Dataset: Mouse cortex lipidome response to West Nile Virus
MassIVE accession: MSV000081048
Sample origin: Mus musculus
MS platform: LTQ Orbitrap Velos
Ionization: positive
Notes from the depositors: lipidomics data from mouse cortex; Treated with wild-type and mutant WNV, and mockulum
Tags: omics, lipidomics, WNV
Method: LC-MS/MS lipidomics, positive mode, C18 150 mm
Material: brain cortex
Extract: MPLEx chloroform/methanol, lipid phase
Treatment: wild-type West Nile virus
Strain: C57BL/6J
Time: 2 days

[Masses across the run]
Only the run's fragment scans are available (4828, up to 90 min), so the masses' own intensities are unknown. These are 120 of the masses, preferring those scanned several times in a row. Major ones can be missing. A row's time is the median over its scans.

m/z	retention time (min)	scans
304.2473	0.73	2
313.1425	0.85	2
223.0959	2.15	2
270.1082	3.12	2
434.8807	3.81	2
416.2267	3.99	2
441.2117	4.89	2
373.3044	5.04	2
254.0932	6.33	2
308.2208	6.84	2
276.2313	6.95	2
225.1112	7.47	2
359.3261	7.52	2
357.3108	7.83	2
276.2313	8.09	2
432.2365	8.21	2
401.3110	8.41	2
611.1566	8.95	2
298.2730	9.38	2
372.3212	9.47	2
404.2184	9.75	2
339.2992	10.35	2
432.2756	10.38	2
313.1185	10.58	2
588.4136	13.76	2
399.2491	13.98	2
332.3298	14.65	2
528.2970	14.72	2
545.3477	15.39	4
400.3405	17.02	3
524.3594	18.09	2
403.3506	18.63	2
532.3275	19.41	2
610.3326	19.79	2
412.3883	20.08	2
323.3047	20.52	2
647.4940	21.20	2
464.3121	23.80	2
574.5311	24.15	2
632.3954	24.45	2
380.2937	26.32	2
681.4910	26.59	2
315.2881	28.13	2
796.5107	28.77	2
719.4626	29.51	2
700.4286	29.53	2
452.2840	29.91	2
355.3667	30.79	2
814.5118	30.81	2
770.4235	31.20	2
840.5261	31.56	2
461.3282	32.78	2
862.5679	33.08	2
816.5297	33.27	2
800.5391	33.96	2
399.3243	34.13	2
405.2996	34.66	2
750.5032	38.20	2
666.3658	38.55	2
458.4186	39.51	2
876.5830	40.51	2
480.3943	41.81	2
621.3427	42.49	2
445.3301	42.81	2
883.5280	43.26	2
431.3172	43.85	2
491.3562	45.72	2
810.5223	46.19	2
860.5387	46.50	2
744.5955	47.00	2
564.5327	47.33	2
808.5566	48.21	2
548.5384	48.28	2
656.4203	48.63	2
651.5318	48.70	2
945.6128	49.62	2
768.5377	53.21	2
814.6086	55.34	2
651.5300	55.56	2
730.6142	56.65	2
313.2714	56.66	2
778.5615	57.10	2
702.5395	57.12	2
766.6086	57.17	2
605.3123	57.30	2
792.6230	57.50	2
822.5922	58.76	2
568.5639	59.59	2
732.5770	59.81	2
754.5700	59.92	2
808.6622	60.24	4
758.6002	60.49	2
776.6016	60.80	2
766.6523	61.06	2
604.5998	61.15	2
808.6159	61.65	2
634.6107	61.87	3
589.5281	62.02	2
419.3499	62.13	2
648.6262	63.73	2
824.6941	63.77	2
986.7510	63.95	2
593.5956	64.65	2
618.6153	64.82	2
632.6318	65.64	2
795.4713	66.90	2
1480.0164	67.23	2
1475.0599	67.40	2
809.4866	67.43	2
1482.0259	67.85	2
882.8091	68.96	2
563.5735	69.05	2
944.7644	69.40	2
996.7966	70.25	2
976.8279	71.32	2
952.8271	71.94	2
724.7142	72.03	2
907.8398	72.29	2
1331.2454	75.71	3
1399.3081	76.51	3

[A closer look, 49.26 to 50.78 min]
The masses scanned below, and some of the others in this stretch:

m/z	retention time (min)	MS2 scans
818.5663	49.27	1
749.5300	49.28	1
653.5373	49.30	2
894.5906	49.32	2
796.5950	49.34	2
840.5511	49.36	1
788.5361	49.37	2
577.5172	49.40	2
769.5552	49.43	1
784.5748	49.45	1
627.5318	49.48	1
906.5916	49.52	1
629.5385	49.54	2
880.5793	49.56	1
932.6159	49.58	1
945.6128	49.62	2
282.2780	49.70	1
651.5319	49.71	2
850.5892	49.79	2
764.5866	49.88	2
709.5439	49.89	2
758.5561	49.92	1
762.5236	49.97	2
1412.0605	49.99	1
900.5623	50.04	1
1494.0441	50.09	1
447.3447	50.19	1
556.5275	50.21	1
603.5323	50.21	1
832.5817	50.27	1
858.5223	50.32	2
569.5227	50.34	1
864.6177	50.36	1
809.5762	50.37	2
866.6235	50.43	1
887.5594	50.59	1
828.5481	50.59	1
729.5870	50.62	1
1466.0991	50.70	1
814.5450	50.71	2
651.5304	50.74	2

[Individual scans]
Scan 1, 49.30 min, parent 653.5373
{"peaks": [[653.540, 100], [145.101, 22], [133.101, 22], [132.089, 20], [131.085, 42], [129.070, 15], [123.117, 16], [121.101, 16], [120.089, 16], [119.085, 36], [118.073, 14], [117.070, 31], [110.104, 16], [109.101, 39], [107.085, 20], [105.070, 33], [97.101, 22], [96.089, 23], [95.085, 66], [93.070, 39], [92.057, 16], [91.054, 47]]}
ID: By mass alone: 145.101 C11H13+, 133.101 C10H13+, 131.085 C10H11+, 129.070 C10H9+, 123.117 C9H15+, 121.101 C9H13+, 119.085 C9H11+, 117.070 C9H9+, 109.101 C8H13+, 107.085 C8H11+, 105.070 C8H9+, 97.101 C7H13+, 95.085 C7H11+, 93.070 C7H9+, 91.054 C7H7+. Often a marker: 91.054 (benzyl or tropylium); isomers are possible.

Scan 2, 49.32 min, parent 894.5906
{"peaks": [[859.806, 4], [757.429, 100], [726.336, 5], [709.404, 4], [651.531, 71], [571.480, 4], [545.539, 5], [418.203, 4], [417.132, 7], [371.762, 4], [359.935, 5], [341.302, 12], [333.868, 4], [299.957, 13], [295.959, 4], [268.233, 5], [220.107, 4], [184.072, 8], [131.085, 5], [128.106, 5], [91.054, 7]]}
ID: By mass alone: 131.085 C10H11+, 91.054 C7H7+.

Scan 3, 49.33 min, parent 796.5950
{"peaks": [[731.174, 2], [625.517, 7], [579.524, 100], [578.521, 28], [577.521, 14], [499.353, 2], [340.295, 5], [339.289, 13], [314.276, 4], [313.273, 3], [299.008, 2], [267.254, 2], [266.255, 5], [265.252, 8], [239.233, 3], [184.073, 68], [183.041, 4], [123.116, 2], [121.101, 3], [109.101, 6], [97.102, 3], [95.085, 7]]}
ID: By mass alone: 109.101 C8H13+, 95.085 C7H11+.

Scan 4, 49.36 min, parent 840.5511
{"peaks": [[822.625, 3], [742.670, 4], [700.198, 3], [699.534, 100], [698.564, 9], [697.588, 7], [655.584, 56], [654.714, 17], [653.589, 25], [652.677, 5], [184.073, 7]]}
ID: Tentative composition C49H79NO8P+. Estimated probability 0.76. Class: Glycerophospholipids.
Annotated peaks: 184.073 = C5H15NO4P+; 699.534 = C47H71O4+ loss of C2H8NO4P

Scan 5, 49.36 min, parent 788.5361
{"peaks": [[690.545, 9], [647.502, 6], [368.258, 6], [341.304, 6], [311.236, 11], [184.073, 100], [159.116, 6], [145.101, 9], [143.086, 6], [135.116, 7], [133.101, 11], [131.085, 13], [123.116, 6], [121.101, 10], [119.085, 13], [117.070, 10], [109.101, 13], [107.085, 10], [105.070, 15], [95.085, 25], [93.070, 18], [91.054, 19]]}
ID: Tentative composition C42H79NO10P+. This scan alone may not settle the call. Estimated probability 0.76.
Annotated peaks: 91.054 = C7H7+; 93.070 = C7H9+; 95.085 = C7H11+; 105.070 = C8H9+; 107.085 = C8H11+; 109.101 = C8H13+; 117.070 = C9H9+; 119.085 = C9H11+; 121.101 = C9H13+; 123.116 = C9H15+; 131.085 = C10H11+; 133.101 = C10H13+; 135.116 = C10H15+; 143.086 = C11H11+; 145.101 = C11H13+; 159.116 = C12H15+; 184.073 = C5H15NO4P+; 311.236 = C22H31O+; 341.304 = C21H41O3+; 368.258 = C24H34NO2+; 690.545 = C38H77NO7P+ loss of C4H2O3

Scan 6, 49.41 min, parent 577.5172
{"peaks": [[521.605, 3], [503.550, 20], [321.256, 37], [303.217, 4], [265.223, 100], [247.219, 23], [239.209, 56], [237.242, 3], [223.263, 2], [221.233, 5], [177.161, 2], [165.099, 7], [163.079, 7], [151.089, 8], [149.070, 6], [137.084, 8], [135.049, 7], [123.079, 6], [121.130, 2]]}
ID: The ion is C37H69O4+. This scan alone may not settle the call.

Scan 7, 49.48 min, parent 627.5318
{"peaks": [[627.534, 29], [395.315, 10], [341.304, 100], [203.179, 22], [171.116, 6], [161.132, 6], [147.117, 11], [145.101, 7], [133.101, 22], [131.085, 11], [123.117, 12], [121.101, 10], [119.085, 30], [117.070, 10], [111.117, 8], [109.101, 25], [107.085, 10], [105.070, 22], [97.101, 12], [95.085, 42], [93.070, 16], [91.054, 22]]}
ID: Tentative composition C41H71O4+.
Annotated peaks: 91.054 = C7H7+; 93.070 = C7H9+; 95.085 = C7H11+; 97.101 = C7H13+; 105.070 = C8H9+; 107.085 = C8H11+; 109.101 = C8H13+; 111.117 = C8H15+; 117.070 = C9H9+; 119.085 = C9H11+; 121.101 = C9H13+; 123.117 = C9H15+; 131.085 = C10H11+; 133.101 = C10H13+; 145.101 = C11H13+; 147.117 = C11H15+; 161.132 = C12H17+; 171.116 = C13H15+; 203.179 = C15H23+; 341.304 = C21H41O3+; 395.315 = C24H43O4+; 627.534 = precursor

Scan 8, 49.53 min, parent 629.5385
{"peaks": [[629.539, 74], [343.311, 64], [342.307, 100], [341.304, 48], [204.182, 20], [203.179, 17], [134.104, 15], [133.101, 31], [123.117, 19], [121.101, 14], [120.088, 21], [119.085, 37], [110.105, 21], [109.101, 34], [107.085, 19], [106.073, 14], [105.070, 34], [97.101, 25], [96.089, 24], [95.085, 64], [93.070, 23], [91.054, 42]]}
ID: Tentative composition C41H71O4+. Estimated probability 0.87. Class: Glycerolipids. What was isolated is the M+2 isotope of that ion.

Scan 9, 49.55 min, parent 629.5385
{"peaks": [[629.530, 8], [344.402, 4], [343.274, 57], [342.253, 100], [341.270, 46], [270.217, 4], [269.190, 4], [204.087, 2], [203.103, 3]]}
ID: Tentative composition C41H71O4+. What was isolated is the M+2 isotope of that ion.

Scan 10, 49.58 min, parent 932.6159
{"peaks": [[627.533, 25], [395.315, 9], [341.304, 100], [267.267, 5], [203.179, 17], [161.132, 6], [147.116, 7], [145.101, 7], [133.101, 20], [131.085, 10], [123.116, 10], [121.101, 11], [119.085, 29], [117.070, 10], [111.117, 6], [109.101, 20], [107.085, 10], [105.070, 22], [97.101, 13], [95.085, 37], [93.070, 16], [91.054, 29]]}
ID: By mass alone: 161.132 C12H17+, 147.116 C11H15+, 145.101 C11H13+, 133.101 C10H13+, 131.085 C10H11+, 123.116 C9H15+, 121.101 C9H13+, 119.085 C9H11+, 117.070 C9H9+, 111.117 C8H15+, 109.101 C8H13+, 107.085 C8H11+, 105.070 C8H9+, 97.101 C7H13+, 95.085 C7H11+, 93.070 C7H9+, 91.054 C7H7+. Often a marker: 91.054 (benzyl or tropylium); isomers are possible.

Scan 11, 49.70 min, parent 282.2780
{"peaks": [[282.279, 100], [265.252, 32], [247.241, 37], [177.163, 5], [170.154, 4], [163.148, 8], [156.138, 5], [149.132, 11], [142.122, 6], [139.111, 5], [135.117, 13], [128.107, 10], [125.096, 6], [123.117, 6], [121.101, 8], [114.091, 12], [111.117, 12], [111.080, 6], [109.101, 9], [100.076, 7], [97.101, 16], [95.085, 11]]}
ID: Tentatively the lipid FA 18:1 amide (C18H35NO, [M+H]+). Estimated probability 0.53.
Annotated peaks: 95.085 = C7H11+ loss of C11H25NO; 97.101 = C7H13+ loss of C11H23NO; 100.076 = C5H10NO+ loss of C13H26; 109.101 = C8H13+ loss of C10H23NO; 111.080 = C7H11O+ loss of C11H25N; 111.117 = C8H15+ loss of C10H21NO; 114.091 = C6H12NO+ loss of C12H24; 121.101 = C9H13+; 123.117 = C9H15+ loss of C9H21NO; 125.096 = C8H13O+ loss of C10H23N; 128.107 = C7H14NO+ loss of C11H22; 135.117 = C10H15+; 139.111 = C9H15O+ loss of C9H21N; 142.122 = C8H16NO+ loss of C10H20; 149.132 = C11H17+; 156.138 = C9H18NO+ loss of C9H18; 170.154 = C10H20NO+ loss of C8H16; 247.241 = C18H31+ loss of H2O + NH3; 265.252 = C18H33O+ loss of NH3; 282.279 = precursor

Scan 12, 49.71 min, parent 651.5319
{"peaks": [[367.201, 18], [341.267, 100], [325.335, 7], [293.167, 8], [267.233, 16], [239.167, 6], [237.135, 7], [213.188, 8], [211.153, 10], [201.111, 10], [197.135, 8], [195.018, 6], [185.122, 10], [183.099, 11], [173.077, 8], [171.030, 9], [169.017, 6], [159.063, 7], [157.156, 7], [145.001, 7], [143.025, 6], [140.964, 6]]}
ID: Likely formula C43H72O5 ([M+H-H2O]+, ion C43H71O4+). Estimated probability 0.88. Class: Glycerolipids. This scan alone may not settle the call.
Annotated peaks: 201.111 = C10H17O4+; 341.267 = C20H37O4+

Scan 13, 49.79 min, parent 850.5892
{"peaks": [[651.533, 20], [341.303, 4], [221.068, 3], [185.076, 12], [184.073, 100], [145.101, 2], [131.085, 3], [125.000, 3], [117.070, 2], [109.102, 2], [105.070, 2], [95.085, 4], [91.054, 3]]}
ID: Likely formula C48H84NO9P ([M+H]+, ion C48H85NO9P+). Estimated probability 0.84. Class: Glycerophospholipids.
Annotated peaks: 184.073 = C5H15NO4P+

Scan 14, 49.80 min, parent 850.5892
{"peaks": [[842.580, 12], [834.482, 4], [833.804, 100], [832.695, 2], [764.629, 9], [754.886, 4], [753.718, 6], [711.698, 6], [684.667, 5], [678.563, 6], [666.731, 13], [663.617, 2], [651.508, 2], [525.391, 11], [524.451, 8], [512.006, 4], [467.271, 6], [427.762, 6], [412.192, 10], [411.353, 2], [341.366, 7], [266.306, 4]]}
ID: Tentative composition C48H85NO9P+. This scan alone may not settle the call. Some main peaks are unassigned, so the spectrum may be mixed.

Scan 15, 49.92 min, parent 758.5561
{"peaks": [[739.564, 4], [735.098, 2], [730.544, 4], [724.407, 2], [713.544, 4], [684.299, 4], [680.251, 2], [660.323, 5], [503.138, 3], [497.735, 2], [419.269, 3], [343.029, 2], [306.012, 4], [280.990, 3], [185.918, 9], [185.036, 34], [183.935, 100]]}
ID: Tentative composition C42H79NO8P+. What was isolated is the M+2 isotope of that ion.

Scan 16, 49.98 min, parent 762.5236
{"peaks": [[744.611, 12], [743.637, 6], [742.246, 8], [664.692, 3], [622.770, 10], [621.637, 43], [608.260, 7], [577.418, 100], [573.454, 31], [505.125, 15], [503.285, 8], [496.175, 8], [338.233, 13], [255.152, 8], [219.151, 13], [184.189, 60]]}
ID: The ion is C40H77NO10P+. This scan alone may not settle the call.

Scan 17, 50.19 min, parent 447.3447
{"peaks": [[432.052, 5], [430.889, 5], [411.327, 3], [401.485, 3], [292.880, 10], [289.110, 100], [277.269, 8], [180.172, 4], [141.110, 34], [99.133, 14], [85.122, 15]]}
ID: Tentative composition C28H47O4+. This scan alone may not settle the call. Some main peaks are unassigned, so the spectrum may be mixed.

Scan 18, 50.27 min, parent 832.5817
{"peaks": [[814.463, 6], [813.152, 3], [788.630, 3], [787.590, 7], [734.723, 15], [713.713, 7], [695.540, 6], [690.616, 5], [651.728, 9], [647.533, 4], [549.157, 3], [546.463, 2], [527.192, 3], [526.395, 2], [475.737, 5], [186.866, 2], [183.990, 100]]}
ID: The ion is C48H83NO8P+. This scan alone may not settle the call.

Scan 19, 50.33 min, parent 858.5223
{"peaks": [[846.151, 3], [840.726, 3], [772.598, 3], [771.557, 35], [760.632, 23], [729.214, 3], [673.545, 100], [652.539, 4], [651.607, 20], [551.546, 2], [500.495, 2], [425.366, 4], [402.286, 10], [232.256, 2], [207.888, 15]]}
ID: Likely formula C46H78NO10P ([M+Na]+, ion C46H78NNaO10P+). Estimated probability 0.91. Class: Glycerophospholipids. This scan alone may not settle the call.

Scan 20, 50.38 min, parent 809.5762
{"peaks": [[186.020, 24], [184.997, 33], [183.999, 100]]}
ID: Tentative composition C45H82N2O8P+. This scan alone may not settle the call.

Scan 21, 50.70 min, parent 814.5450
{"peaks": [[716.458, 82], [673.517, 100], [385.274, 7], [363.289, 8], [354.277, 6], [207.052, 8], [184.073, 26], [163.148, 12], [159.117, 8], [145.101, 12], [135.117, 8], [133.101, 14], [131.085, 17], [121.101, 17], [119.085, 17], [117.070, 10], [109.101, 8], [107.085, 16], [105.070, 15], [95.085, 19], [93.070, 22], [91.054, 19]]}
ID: By mass alone: 163.148 C12H19+, 159.117 C12H15+, 145.101 C11H13+, 135.117 C10H15+, 133.101 C10H13+, 131.085 C10H11+, 121.101 C9H13+, 119.085 C9H11+, 117.070 C9H9+, 109.101 C8H13+, 107.085 C8H11+, 105.070 C8H9+, 95.085 C7H11+, 93.070 C7H9+, 91.054 C7H7+. Often a marker: 91.054 (benzyl or tropylium); isomers are possible.

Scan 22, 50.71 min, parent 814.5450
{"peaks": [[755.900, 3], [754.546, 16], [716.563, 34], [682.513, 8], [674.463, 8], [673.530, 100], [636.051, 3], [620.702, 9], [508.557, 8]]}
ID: Tentative composition C44H79NO10P+. What was isolated is the M+2 isotope of that ion. Estimated probability 0.62.

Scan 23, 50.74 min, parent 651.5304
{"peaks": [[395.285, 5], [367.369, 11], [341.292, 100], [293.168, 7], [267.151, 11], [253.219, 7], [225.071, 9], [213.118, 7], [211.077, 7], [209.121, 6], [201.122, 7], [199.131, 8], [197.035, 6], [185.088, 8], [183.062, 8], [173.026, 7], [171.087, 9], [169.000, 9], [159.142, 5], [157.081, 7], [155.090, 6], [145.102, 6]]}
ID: The ion is C43H71O4+. This scan alone may not settle the call. Some main peaks are unassigned, so the spectrum may be mixed.

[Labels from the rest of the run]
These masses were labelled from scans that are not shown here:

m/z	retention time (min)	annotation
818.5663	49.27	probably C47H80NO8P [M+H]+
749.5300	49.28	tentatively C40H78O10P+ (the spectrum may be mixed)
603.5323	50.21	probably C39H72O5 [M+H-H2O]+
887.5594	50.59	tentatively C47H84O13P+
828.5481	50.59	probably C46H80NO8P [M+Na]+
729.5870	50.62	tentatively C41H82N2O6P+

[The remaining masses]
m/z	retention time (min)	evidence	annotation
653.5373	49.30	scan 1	no label
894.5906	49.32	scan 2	no label
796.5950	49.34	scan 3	no label
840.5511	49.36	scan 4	tentatively C49H79NO8P+
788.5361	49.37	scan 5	tentatively C42H79NO10P+
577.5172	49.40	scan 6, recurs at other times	probably C37H69O4+ (perhaps background, or a peak's tail)
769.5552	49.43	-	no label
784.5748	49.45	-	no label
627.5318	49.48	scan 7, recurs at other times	tentatively C41H71O4+ (perhaps background, or a peak's tail)
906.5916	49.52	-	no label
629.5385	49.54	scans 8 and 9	perhaps an isotope peak of C41H71O4+
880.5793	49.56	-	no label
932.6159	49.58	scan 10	no label
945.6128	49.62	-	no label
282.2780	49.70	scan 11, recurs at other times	tentatively FA 18:1 amide, C18H35NO [M+H]+, usually a lab contaminant (perhaps background, or a peak's tail)
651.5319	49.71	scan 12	probably C43H72O5 [M+H-H2O]+
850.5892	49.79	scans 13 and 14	probably C48H84NO9P [M+H]+
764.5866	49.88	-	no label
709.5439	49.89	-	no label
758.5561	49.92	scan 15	perhaps an isotope peak of C42H79NO8P+
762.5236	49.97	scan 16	probably C40H77NO10P+
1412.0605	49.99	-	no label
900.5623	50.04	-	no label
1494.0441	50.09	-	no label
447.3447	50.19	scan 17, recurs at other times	tentatively C28H47O4+ (the spectrum may be mixed) (perhaps background, or a peak's tail)
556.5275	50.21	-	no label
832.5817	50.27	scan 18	probably C48H83NO8P+
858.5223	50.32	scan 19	probably C46H78NO10P [M+Na]+
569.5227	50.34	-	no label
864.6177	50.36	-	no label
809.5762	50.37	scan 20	tentatively C45H82N2O8P+
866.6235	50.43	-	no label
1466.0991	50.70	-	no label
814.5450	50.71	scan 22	perhaps an isotope peak of C44H79NO10P+
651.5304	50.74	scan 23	probably C43H71O4+ (the spectrum may be mixed)